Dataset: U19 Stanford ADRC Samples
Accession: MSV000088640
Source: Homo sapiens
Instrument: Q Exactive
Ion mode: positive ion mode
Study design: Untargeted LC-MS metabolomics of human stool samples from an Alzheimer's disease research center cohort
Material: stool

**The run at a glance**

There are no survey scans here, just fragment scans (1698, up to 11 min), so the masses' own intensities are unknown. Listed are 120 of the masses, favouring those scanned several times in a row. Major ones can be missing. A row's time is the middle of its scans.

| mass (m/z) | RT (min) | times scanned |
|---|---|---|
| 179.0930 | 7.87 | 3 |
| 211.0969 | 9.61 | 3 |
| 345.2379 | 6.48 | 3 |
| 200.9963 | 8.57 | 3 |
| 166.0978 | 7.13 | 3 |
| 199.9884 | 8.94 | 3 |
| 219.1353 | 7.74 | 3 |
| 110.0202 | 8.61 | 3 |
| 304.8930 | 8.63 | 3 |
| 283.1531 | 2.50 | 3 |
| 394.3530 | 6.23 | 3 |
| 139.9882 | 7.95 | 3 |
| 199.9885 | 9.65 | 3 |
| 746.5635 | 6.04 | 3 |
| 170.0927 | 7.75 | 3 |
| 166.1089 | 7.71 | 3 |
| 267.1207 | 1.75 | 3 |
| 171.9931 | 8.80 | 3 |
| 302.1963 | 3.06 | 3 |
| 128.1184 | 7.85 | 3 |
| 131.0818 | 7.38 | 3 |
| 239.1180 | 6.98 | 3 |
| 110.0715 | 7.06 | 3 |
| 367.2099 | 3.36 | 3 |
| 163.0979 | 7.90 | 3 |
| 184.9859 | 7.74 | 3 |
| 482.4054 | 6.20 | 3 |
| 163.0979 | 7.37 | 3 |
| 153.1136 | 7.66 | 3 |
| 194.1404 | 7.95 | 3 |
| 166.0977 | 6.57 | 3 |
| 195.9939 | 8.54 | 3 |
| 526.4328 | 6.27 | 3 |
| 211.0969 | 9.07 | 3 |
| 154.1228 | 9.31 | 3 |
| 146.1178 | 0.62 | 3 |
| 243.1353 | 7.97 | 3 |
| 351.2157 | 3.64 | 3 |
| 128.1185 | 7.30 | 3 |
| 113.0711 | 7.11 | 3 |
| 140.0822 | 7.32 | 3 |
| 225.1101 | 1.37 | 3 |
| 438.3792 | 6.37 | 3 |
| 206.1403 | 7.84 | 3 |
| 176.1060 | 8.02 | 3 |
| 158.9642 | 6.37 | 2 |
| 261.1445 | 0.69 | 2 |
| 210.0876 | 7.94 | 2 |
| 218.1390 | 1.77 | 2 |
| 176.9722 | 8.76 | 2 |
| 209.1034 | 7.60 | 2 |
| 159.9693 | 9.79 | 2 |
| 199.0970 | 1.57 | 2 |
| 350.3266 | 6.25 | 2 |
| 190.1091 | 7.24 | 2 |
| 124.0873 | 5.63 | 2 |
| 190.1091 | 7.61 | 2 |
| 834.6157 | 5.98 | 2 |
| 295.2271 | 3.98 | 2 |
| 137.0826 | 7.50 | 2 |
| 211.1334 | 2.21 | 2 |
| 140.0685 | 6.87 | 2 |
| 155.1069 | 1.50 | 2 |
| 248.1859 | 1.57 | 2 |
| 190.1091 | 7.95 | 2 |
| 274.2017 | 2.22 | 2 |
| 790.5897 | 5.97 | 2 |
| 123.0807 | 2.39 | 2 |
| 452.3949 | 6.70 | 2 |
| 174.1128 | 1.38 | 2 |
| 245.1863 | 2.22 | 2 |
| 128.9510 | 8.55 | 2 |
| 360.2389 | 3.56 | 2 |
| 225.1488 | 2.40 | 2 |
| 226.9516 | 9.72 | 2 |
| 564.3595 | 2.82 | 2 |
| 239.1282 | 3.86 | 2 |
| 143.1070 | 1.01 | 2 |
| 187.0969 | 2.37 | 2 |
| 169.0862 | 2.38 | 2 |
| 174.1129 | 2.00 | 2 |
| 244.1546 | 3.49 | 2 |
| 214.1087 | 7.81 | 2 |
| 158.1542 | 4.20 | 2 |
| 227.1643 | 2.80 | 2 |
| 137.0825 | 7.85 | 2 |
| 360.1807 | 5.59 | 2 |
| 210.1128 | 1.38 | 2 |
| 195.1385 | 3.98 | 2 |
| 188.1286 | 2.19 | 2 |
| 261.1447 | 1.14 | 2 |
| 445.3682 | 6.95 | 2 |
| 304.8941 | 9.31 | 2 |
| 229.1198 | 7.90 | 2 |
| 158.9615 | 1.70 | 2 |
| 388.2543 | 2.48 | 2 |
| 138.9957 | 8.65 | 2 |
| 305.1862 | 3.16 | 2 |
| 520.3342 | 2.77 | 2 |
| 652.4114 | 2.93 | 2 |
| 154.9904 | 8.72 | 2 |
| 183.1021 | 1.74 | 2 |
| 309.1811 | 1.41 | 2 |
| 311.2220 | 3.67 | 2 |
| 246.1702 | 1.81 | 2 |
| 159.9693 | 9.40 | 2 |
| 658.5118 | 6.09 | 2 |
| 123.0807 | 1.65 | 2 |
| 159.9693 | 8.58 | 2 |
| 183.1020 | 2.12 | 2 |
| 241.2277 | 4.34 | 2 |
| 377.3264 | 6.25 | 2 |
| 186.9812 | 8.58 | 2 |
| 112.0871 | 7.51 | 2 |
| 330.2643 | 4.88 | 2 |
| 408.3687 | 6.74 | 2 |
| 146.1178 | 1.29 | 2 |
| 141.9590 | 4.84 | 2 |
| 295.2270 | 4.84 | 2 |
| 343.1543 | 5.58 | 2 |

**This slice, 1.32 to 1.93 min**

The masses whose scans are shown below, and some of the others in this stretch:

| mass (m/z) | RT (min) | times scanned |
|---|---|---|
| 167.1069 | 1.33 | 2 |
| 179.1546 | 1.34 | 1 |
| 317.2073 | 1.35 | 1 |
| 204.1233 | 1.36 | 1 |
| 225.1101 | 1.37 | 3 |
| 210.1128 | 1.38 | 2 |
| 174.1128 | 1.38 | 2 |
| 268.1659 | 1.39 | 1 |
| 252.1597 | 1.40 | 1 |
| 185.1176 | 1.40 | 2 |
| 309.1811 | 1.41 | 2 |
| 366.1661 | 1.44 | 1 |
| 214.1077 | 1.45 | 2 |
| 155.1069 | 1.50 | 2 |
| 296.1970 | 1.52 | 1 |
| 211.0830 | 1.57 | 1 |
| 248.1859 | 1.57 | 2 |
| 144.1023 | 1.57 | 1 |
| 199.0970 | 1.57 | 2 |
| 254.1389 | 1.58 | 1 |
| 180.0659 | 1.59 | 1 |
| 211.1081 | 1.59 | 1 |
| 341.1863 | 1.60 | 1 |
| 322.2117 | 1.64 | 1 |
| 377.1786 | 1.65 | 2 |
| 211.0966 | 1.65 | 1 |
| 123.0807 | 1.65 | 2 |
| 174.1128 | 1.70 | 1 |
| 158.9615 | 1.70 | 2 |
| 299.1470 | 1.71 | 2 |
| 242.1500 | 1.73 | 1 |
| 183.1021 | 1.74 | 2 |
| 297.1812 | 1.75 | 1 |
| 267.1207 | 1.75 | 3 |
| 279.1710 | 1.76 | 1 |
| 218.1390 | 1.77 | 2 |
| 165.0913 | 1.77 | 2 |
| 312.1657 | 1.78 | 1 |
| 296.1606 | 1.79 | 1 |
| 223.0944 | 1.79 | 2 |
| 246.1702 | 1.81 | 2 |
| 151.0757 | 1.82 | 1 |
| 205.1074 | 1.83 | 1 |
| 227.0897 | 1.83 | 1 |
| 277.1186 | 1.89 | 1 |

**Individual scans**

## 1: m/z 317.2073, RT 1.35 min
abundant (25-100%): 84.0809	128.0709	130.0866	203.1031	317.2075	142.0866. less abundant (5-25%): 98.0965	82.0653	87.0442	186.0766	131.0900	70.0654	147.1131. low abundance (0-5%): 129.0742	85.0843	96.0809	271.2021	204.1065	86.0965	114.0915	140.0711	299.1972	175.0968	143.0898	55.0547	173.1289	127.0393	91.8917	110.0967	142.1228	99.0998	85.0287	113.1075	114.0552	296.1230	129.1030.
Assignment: Ion C15H29N2O5+, likely [M+H]+ of C15H28N2O5; structure open. (p = 0.87).
Fragment ions: 317.2075 C15H29N2O5+ precursor; 203.1031 C8H15N2O4+; 186.0766 C8H12NO4+; 147.1131 C6H15N2O2+; 142.0866 C7H12NO2+; 130.0866 C6H12NO2+; 128.0709 C6H10NO2+; 98.0965 C6H12N+; 87.0442 C4H7O2+; 84.0809 C5H10N+; 82.0653 C5H8N+; 70.0654 C4H8N+

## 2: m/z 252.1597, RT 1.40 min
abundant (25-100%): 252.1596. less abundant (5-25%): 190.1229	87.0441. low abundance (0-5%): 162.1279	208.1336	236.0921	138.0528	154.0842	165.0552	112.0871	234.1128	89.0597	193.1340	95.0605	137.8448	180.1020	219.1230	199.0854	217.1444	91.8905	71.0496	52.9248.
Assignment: Tentative composition C14H22NO3+. (p = 0.80).
Fragment ions: 252.1596 C14H22NO3+ precursor; 208.1336 C12H18NO2+ (C2H4O lost); 190.1229 C12H16NO+ (C2H6O2 lost); 180.1020 C10H14NO2+ (C4H8O lost); 165.0552 C9H9O3+ (C5H13N lost); 162.1279 C11H16N+ (C3H6O3 lost); 87.0441 C4H7O2+; 71.0496 C4H7O+

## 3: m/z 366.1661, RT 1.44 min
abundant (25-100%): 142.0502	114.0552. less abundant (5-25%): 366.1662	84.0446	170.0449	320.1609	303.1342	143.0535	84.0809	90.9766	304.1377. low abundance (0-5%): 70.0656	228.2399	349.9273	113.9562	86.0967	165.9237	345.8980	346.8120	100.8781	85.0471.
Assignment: Losses from the precursor: CH2O2 to 320.1609. Ranked ion formulas (unconfirmed): C17H24N3O6+, score 0.90. Top candidate: [M+H]+ of C17H23N3O6. If C17H24N3O6+: fragment formulas: 320.1609 C16H22N3O4+, 303.1342 C16H19N2O4+, 170.0449 C7H8NO4+, 142.0502 C6H8NO3+, 114.0552 C5H8NO2+, 86.0967 C5H12N+, 84.0809 C5H10N+, 84.0446 C4H6NO+, 70.0656 C4H8N+.

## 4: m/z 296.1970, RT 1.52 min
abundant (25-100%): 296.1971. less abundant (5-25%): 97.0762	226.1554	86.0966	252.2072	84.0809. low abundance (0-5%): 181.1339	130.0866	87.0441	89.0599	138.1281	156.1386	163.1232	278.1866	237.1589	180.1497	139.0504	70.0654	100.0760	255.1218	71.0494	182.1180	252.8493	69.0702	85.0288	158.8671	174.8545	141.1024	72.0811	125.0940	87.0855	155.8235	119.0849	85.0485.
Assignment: Ion C15H26N3O3+, likely [M+H]+ of C15H25N3O3; structure open. (p = 0.83).
Fragment ions: 296.1971 C15H26N3O3+ precursor; 278.1866 C15H24N3O2+ (H2O lost); 252.2072 C14H26N3O+ (CO2 lost); 226.1554 C11H20N3O2+ (C4H6O lost); 182.1180 C10H16NO2+; 181.1339 C10H17N2O+; 180.1497 C10H18N3+; 163.1232 C10H15N2+; 156.1386 C9H18NO+; 141.1024 C7H13N2O+; 139.0504 C6H7N2O2+; 138.1281 C9H16N+; 130.0866 C6H12NO2+; 119.0849 C9H11+; 100.0760 C5H10NO+; 97.0762 C5H9N2+; 87.0441 C4H7O2+; 86.0966 C5H12N+; 85.0288 C4H5O2+; 84.0809 C5H10N+; 72.0811 C4H10N+; 71.0494 C4H7O+; 70.0654 C4H8N+; 69.0702 C5H9+

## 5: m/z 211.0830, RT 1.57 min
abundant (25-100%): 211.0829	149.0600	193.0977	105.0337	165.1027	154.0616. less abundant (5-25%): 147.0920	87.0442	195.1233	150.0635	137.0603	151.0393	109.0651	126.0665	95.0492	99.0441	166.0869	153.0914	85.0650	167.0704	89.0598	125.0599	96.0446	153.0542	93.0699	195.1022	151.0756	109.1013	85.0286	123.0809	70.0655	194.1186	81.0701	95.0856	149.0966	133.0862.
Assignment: Tentative composition C8H11N4O3+. A better scan would help confirm this.

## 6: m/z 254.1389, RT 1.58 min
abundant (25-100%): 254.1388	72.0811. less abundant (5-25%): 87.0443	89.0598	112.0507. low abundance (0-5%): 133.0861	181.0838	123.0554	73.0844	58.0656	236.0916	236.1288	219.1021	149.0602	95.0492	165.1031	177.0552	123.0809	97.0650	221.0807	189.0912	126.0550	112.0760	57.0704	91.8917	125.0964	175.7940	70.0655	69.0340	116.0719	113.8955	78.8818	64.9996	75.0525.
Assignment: The ion is C13H20NO4+. (p = 0.90).
Chance of each structure for C13H19NO4 [M+H]+: 4-[2-(dimethylamino)ethoxy]-3,5-dimethoxybenzaldehyde, COc1cc(C=O)cc(OC)c1OCCN(C)C, p=10%; none of these, p=90%
Fragment ions: 254.1388 C13H20NO4+ precursor; 236.1288 C13H18NO3+ (H2O lost); 219.1021 C13H15O3+ (H2O + NH3 lost); 133.0861 C6H13O3+; 89.0598 C4H9O2+; 87.0443 C4H7O2+; 72.0811 C4H10N+; 58.0656 C3H8N+

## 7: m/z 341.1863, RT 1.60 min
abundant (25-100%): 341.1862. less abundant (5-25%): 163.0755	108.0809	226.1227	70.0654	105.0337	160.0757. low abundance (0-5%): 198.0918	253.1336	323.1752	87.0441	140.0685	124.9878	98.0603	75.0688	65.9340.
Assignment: [M+H]+ of C20H24N2O3; best candidate, uncertain: 3-hydroxyquinidine, C=CC1(O)CN2CCC1CC2C(O)c1ccnc2ccc(OC)cc12. (p = 0.62).
Chance of each structure for C20H24N2O3 [M+H]+: 3-hydroxyquinidine, C=CC1(O)CN2CCC1CC2C(O)c1ccnc2ccc(OC)cc12, p=62%; Quinine N-Oxide, C=CC1C[N+]2([O-])CCC1CC2C(O)c1ccnc2ccc(OC)cc12, p=6%; C=CC1C2CCN(C1O)C(C(O)c1ccnc3ccc(OC)cc13)C2, p=3%; none of these, p=29%
Fragment ions: 341.1862 C20H25N2O3+ precursor; 323.1752 C20H23N2O2+ (H2O lost); 253.1336 C16H17N2O+ (C4H8O2 lost); 226.1227 C15H16NO+; 198.0918 C13H12NO+; 163.0755 C10H11O2+; 160.0757 C10H10NO+; 108.0809 C7H10N+; 105.0337 C7H5O+; 98.0603 C5H8NO+; 87.0441 C4H7O2+; 70.0654 C4H8N+

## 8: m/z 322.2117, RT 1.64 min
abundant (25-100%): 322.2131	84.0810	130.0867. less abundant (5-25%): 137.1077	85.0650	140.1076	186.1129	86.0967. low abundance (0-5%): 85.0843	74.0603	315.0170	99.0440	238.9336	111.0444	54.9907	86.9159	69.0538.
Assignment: Tentative composition C17H28N3O3+. (p = 0.51).
Fragment ions: 322.2131 C17H28N3O3+ precursor; 186.1129 C9H16NO3+; 140.1076 C8H14NO+; 137.1077 C8H13N2+; 130.0867 C6H12NO2+; 111.0444 C6H7O2+; 99.0440 C5H7O2+; 86.0967 C5H12N+; 85.0650 C5H9O+; 84.0810 C5H10N+; 74.0603 C3H8NO+

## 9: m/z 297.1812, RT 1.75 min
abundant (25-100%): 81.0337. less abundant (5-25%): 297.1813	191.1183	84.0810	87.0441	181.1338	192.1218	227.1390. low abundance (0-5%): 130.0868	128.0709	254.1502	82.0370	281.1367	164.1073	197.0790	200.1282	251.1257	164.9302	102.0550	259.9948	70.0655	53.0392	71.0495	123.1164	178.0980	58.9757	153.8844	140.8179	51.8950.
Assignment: The ion is C15H25N2O4+. (p = 0.99).
Chance of each structure for C15H24N2O4 [M+H]+: CCCC(=O)NC(CCCCNCc1ccco1)C(=O)O (in silico), p=14%; none of these, p=86%
Fragment ions: 297.1813 C15H25N2O4+ precursor; 227.1390 C11H19N2O3+ (C4H6O lost); 191.1183 C11H15N2O+; 181.1338 C10H17N2O+; 130.0868 C6H12NO2+; 128.0709 C6H10NO2+; 87.0441 C4H7O2+; 84.0810 C5H10N+; 81.0337 C5H5O+

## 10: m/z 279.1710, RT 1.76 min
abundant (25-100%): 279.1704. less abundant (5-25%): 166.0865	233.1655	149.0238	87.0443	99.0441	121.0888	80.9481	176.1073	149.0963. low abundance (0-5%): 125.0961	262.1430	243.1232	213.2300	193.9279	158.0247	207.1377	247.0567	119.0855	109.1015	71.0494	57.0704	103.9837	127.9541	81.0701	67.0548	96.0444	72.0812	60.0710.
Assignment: Ion C15H23N2O3+, likely [M+H]+ of C15H22N2O3; structure open. (p = 0.72).
Fragment ions: 279.1704 C15H23N2O3+ precursor; 233.1655 C14H21N2O+ (CH2O2 lost); 207.1377 C13H19O2+ (C2H4N2O lost); 176.1073 C11H14NO+; 166.0865 C9H12NO2+; 149.0963 C10H13O+; 149.0238 C8H5O3+; 125.0961 C8H13O+; 121.0888 C8H11N+•; 119.0855 C9H11+; 109.1015 C8H13+; 99.0441 C5H7O2+; 96.0444 C5H6NO+; 87.0443 C4H7O2+; 81.0701 C6H9+; 72.0812 C4H10N+; 71.0494 C4H7O+; 67.0548 C5H7+; 57.0704 C4H9+

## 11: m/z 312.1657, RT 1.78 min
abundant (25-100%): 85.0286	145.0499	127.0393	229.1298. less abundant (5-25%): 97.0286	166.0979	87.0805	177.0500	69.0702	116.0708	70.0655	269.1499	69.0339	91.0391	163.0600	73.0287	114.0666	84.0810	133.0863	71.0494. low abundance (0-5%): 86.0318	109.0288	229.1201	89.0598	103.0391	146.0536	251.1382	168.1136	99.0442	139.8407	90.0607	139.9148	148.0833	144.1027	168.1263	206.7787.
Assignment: Ion C12H26NO8+, likely [M+NH4]+ of C12H22O8; structure open. (p = 0.95).
Fragment ions: 163.0600 C6H11O5+; 145.0499 C6H9O4+; 133.0863 C6H13O3+; 127.0393 C6H7O3+; 109.0288 C6H5O2+; 103.0391 C4H7O3+; 97.0286 C5H5O2+; 91.0391 C3H7O3+; 89.0598 C4H9O2+; 87.0805 C5H11O+; 85.0286 C4H5O2+; 73.0287 C3H5O2+; 71.0494 C4H7O+; 69.0702 C5H9+; 69.0339 C4H5O+

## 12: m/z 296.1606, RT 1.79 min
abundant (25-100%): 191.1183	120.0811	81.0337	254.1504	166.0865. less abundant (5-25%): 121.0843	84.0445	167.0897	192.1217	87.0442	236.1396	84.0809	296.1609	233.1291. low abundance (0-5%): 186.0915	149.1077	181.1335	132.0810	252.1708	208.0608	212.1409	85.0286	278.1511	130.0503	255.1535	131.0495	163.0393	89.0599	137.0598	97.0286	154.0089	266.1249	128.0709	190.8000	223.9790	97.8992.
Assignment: Tentative composition C14H22N3O4+. (p = 0.66).
Chance of each structure for C14H18N2O4 [M+NH4]+: 2-(2-acetamidopropanoylamino)-3-phenylpropanoic acid, CC(=O)NC(C)C(=O)NC(Cc1ccccc1)C(=O)O, p=15%; none of these, p=85%
Fragment ions: 296.1609 C14H22N3O4+ precursor; 254.1504 C12H20N3O3+ (C2H2O lost); 236.1396 C12H18N3O2+ (C2H4O2 lost); 233.1291 C13H17N2O2+ (CH5NO2 lost); 191.1183 C11H15N2O+; 186.0915 C12H12NO+; 166.0865 C9H12NO2+; 149.1077 C9H13N2+; 120.0811 C8H10N+; 87.0442 C4H7O2+; 84.0809 C5H10N+; 84.0445 C4H6NO+; 81.0337 C5H5O+

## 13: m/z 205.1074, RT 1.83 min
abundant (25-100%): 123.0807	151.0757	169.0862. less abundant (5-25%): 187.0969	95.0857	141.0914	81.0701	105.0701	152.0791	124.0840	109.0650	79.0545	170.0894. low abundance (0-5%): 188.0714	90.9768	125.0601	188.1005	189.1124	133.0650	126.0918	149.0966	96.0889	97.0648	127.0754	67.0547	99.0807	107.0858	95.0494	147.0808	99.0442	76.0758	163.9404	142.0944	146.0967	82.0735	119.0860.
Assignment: Ion C9H17O5+, likely [M+H]+ of C9H16O5; structure open. (p = 0.97).
Fragment ions: 187.0969 C9H15O4+ (H2O lost); 169.0862 C9H13O3+ (2 H2O lost); 151.0757 C9H11O2+ (3 H2O lost); 141.0914 C8H13O2+ (CH2O2 + H2O lost); 123.0807 C8H11O+; 109.0650 C7H9O+; 105.0701 C8H9+; 95.0857 C7H11+; 81.0701 C6H9+; 79.0545 C6H7+

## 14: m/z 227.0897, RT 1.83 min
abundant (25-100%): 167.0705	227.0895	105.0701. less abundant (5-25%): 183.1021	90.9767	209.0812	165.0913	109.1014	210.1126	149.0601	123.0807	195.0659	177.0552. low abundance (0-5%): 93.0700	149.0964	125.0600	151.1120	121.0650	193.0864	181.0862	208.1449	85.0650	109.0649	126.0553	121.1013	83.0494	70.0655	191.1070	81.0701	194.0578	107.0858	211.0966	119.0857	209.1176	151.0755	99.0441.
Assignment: Appears at about the same time as scan 13, and together they fit one molecule, C9H16O5, as [M+H]+ there and [M+Na]+ here. The ion is then C9H16NaO5+.
Fragment ions: 227.0895 C9H16NaO5+ precursor; 167.0705 C9H11O3+; 149.0601 C9H9O2+; 125.0600 C7H9O2+; 123.0807 C8H11O+; 121.0650 C8H9O+; 109.1014 C8H13+; 105.0701 C8H9+; 93.0700 C7H9+

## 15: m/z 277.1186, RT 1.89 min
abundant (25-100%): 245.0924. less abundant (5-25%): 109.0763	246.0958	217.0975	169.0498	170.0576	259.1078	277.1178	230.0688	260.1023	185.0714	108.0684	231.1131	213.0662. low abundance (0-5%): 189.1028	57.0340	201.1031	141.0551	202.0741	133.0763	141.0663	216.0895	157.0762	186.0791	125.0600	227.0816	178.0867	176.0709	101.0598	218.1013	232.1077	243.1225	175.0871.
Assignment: Ion C14H17N2O4+, likely [M+H]+ of C14H16N2O4; structure open. (p = 0.98).
Fragment ions: 277.1178 C14H17N2O4+ precursor; 259.1078 C14H15N2O3+ (H2O lost); 245.0924 C13H13N2O3+ (CH4O lost); 231.1131 C13H15N2O2+ (CH2O2 lost); 217.0975 C12H13N2O2+ (C2H4O2 lost); 213.0662 C12H9N2O2+; 189.1028 C11H13N2O+ (C3H4O3 lost); 185.0714 C11H9N2O+ (C3H8O3 lost); 169.0498 C8H9O4+; 109.0763 C6H9N2+

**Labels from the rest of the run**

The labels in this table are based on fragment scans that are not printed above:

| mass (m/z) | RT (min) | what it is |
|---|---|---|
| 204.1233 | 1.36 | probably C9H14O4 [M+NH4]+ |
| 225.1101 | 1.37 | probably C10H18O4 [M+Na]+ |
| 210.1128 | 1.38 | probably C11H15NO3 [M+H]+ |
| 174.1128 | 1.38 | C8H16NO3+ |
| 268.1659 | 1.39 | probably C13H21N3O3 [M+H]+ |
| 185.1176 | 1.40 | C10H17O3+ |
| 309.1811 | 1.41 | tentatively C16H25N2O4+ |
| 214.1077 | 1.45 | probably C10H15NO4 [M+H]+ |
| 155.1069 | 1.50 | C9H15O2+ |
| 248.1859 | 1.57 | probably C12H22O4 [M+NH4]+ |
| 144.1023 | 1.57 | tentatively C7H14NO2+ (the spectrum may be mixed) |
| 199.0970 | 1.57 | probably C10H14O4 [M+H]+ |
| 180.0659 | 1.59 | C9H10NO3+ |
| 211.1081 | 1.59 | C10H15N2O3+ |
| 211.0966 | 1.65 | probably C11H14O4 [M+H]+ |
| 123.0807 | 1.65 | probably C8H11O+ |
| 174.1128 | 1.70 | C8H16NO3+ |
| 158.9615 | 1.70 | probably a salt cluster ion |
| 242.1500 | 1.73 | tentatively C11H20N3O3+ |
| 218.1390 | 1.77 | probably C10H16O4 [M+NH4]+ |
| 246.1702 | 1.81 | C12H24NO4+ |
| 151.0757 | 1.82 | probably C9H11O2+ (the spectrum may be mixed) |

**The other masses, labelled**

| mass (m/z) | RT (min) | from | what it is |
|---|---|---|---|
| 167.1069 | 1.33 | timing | probably [M+H-2H2O]+ of the molecule that gives 225.1101 (C10H18O4) |
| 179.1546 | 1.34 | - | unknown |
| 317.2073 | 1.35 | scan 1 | probably C15H28N2O5 [M+H]+ |
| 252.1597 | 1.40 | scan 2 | tentatively C14H22NO3+ |
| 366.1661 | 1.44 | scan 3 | unknown |
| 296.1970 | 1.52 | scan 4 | probably C15H25N3O3 [M+H]+ |
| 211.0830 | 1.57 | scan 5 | tentatively C8H11N4O3+ |
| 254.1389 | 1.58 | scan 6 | C13H20NO4+ |
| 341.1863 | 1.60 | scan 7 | tentatively 3-hydroxyquinidine, C20H24N2O3 [M+H]+ |
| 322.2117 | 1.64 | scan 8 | tentatively C17H28N3O3+ |
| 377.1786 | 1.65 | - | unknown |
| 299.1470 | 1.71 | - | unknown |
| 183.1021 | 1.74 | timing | probably [M+H-H2O]+ of the molecule that gives 218.1390 (C10H16O4) |
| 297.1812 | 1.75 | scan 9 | C15H25N2O4+ |
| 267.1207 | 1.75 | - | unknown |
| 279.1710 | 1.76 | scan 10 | probably C15H22N2O3 [M+H]+ |
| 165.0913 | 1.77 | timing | probably [M+H-2H2O]+ of the molecule that gives 218.1390 (C10H16O4) |
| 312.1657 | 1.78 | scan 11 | probably C12H22O8 [M+NH4]+ |
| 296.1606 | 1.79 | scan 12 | tentatively C14H22N3O4+ |
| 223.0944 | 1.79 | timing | probably [M+Na]+ of the molecule that gives 218.1390 (C10H16O4) |
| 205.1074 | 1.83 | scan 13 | probably C9H16O5 [M+H]+ |
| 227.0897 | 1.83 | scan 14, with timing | probably [M+Na]+ of the molecule that gives 205.1074 (C9H16O5) |
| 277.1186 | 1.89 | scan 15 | probably C14H16N2O4 [M+H]+ |

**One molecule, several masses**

- At 1.37 min, 2 masses probably come from one molecule, C10H18O4: 225.1101 [M+Na]+ and 167.1069 [M+H-2H2O]+.
- At 1.77 min, 4 masses probably come from one molecule, C10H16O4: 218.1390 [M+NH4]+, 223.0944 [M+Na]+, 183.1021 [M+H-H2O]+ and 165.0913 [M+H-2H2O]+.
- At 1.83 min, 2 masses probably come from one molecule, C9H16O5: 205.1074 [M+H]+ and 227.0897 [M+Na]+.